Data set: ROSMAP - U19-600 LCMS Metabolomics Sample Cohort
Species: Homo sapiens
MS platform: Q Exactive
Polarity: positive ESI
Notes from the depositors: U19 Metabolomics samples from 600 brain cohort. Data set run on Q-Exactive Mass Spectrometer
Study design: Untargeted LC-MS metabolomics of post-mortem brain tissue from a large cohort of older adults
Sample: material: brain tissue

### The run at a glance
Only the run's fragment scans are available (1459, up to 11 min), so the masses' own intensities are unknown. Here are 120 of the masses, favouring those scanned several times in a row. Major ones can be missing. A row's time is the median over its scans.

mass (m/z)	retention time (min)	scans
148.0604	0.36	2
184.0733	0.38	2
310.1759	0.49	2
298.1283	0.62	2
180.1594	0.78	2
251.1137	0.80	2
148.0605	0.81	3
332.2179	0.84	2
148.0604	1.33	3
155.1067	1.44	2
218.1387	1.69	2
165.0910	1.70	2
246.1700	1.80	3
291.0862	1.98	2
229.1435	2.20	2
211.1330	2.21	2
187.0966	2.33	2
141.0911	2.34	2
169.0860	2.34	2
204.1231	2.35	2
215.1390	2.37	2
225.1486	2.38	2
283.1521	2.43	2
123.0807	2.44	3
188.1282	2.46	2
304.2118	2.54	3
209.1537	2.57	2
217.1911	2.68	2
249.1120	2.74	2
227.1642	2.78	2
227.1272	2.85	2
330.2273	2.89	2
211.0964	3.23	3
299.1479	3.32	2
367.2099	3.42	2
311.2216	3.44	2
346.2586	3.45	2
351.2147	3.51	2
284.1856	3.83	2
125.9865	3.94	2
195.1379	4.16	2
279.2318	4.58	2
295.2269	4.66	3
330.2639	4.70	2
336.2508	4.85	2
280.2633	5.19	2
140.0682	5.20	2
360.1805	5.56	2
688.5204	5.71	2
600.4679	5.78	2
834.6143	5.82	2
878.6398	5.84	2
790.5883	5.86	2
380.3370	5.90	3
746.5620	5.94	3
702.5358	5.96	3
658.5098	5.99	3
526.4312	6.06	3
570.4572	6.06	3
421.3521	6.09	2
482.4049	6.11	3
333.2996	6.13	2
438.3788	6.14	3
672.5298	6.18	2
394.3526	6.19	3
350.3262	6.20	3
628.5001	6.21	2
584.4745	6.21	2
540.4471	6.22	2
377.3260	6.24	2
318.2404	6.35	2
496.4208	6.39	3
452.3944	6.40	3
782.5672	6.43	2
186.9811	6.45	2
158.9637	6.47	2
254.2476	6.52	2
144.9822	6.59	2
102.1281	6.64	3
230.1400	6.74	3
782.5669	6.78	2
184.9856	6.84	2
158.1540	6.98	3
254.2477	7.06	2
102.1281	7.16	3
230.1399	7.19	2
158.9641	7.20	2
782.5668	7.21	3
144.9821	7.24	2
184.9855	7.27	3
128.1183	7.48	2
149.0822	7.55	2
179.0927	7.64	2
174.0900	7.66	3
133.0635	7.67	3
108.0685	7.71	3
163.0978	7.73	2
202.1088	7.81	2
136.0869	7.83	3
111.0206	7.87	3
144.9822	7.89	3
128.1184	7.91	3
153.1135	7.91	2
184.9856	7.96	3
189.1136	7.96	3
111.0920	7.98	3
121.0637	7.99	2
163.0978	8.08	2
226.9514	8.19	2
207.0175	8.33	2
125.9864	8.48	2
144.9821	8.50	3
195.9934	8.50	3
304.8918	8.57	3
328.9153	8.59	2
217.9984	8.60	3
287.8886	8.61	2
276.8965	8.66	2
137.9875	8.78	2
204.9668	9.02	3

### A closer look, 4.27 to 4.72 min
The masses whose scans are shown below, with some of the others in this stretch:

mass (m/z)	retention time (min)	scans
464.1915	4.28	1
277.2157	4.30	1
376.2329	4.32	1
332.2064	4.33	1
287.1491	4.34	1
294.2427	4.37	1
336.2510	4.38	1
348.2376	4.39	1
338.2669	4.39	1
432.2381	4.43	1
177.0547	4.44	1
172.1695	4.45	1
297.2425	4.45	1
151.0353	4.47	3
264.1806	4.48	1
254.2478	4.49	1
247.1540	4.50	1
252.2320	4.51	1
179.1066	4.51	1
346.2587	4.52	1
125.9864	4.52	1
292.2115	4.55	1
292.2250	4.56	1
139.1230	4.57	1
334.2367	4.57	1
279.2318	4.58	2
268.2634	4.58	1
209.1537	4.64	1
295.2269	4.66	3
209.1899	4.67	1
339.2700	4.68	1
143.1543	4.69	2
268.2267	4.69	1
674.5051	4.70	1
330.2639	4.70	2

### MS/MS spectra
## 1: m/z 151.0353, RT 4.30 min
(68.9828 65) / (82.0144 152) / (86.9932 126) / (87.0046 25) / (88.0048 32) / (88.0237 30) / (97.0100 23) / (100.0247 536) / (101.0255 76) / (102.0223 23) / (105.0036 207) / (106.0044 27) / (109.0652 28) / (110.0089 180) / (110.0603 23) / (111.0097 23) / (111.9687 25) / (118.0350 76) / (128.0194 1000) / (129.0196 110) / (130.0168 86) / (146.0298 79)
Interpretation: Likely magnesium adduct ion: MgC5H7N2O2+. Estimated probability 0.79.

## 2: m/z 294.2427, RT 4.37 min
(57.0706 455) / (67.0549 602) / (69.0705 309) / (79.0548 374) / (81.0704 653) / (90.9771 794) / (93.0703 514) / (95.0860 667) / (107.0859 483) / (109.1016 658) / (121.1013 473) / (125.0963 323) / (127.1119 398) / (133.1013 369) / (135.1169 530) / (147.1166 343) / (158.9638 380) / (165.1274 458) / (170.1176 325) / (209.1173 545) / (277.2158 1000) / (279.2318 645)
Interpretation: Ion formula C18H32NO2+; adduct and structure open. Estimated probability 1.00.

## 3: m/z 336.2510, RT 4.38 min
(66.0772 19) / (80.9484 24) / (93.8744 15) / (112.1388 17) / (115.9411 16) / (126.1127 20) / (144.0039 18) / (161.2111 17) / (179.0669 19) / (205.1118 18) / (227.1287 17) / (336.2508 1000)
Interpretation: Ion formula C18H35NNaO3+; adduct and structure open. This scan alone may not settle the call.

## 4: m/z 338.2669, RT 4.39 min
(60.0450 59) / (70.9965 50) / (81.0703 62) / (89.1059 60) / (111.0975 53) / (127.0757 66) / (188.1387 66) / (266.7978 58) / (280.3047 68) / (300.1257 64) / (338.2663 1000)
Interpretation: Ion formula C18H37NNaO3+; adduct and structure open. Another ion of the same compound would help confirm this.

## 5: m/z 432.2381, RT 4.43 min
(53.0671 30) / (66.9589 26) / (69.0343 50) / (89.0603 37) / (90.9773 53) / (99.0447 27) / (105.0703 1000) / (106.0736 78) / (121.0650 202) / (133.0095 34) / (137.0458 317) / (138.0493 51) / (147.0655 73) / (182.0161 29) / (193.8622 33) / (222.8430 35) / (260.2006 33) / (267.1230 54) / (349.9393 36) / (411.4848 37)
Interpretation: Ion C24H34NO6+, likely [M+NH4]+ of C24H30O6; structure open. This scan alone may not settle the call. Estimated probability 0.92.

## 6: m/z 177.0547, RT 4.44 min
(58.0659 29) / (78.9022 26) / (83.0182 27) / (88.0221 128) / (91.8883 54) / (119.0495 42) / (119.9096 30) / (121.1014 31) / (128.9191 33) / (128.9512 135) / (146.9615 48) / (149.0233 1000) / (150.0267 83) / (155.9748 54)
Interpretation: Tentatively Monoethyl phthalate, CCOC(=O)c1ccccc1C(=O)O (C10H10O4, [M+H-H2O]+). This scan alone may not settle the call. Estimated probability 0.52.
Ranked candidates for C10H10O4 [M+H-H2O]+:
0.52 Monoethyl phthalate, CCOC(=O)c1ccccc1C(=O)O
0.48 not listed

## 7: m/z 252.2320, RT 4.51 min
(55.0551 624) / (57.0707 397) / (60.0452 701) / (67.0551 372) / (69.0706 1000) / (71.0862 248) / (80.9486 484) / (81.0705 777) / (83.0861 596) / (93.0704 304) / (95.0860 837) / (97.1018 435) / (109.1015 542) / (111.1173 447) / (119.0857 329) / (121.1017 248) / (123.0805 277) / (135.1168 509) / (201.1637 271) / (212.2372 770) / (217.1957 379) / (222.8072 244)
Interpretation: Ion C16H30NO+, likely [M+H]+ of C16H29NO; structure open. Estimated probability 0.77.

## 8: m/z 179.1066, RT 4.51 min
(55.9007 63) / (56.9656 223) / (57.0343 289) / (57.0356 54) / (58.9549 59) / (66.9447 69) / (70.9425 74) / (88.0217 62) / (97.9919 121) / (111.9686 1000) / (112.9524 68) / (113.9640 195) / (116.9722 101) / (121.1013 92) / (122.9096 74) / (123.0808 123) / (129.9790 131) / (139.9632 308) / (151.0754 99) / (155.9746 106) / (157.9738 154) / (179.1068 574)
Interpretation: Ion formula C11H15O2+; adduct and structure open. This scan alone may not settle the call. Some main peaks are unassigned, so the spectrum may be mixed.

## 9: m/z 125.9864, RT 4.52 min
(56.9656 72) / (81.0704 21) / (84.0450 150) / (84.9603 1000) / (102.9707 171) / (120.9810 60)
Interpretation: Likely calcium adduct ion: CaC3H4NO2+. Estimated probability 0.65.

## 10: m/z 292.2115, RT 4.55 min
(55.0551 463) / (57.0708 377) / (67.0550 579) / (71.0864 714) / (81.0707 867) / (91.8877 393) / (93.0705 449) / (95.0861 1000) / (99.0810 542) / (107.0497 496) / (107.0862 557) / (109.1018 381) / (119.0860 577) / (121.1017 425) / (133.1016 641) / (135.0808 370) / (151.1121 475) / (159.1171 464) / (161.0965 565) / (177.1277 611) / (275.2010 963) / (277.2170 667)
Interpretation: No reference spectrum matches. Formula: undetermined. Fragments with one fitting formula: 133.1016 C10H13+, 119.0860 C9H11+, 107.0862 C8H11+, 99.0810 C6H11O+, 95.0861 C7H11+.

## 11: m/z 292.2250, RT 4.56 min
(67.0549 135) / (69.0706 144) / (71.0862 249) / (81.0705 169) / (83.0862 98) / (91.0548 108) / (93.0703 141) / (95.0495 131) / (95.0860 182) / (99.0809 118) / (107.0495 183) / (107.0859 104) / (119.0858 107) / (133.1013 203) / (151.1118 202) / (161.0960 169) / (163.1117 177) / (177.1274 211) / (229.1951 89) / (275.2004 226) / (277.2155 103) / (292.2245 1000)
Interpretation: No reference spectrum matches. Formula: undetermined. Fragments with one fitting formula: 99.0809 C6H11O+, 95.0860 C7H11+, 91.0548 C7H7+, 83.0862 C6H11+, 81.0705 C6H9+. Commonly read as 91.0548 (benzyl or tropylium), though other structures fit.

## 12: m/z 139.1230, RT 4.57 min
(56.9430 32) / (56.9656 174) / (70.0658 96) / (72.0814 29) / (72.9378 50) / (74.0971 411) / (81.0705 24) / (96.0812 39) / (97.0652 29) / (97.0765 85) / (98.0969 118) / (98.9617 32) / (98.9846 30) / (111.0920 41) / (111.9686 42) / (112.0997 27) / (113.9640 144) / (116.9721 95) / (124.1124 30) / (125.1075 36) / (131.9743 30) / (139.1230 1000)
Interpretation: Ion formula probably C8H15N2+. The call may need more than this one scan. Estimated probability 0.73.

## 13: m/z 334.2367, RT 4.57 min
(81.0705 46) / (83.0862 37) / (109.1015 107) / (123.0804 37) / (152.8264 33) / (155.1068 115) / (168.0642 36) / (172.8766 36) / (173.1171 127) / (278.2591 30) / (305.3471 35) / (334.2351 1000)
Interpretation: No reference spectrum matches. Formula: undetermined. Fragments with one fitting formula: 155.1068 C9H15O2+, 123.0804 C8H11O+, 109.1015 C8H13+, 83.0862 C6H11+.

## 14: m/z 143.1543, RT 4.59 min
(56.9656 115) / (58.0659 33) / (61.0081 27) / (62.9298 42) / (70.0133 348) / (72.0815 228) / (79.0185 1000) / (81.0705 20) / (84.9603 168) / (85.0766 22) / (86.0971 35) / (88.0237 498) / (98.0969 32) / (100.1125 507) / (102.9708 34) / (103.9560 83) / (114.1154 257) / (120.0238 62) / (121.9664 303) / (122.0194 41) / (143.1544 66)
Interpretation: Ion C8H19N2+, likely [M+H]+ of C8H18N2; structure open. Some main peaks are unassigned, so the spectrum may be mixed.

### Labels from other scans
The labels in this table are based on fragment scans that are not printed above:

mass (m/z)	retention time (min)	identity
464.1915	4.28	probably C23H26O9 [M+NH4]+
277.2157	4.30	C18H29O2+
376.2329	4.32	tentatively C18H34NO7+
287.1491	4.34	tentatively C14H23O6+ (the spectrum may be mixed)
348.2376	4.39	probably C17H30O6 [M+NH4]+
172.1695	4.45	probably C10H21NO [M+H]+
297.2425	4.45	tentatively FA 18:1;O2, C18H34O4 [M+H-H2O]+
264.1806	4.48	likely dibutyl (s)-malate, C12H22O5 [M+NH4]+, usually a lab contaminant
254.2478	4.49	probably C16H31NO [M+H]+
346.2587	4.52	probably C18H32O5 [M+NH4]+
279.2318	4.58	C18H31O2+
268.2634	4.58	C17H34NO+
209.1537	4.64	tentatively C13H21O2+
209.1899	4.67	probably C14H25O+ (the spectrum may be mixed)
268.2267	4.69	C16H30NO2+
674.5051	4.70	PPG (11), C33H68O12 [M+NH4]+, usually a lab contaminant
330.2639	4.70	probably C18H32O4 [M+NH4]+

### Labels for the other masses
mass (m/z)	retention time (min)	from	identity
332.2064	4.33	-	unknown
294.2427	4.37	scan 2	C18H32NO2+
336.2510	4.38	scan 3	probably C18H35NNaO3+
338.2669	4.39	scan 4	probably C18H37NNaO3+
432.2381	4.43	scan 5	probably C24H30O6 [M+NH4]+
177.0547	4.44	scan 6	tentatively Monoethyl phthalate, C10H10O4 [M+H-H2O]+, usually a lab contaminant
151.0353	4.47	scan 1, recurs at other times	probably a magnesium adduct ion (perhaps background, or a peak's tail)
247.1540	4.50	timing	probably [M+H]+ of the molecule that gives 264.1806 (likely dibutyl (s)-malate), usually a lab contaminant
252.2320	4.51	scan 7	probably C16H29NO [M+H]+
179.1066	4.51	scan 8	probably C11H15O2+ (the spectrum may be mixed)
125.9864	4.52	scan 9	probably a calcium adduct ion
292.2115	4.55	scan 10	unknown
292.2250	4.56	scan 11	unknown
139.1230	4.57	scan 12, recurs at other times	tentatively C8H15N2+ (perhaps background, or a peak's tail)
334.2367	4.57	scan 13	unknown
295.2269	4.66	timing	probably [M+H-H2O]+ of the molecule that gives 330.2639 (C18H32O4)
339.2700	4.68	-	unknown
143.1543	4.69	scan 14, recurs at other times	probably C8H18N2 [M+H]+ (the spectrum may be mixed) (perhaps background, or a peak's tail)

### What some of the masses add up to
- At 4.48 min, 2 masses probably come from one molecule, likely dibutyl (s)-malate (C12H22O5), usually a lab contaminant: 264.1806 [M+NH4]+ and 247.1540 [M+H]+.
- At 4.70 min, 2 masses probably come from one molecule, C18H32O4: 330.2639 [M+NH4]+ and 295.2269 [M+H-H2O]+.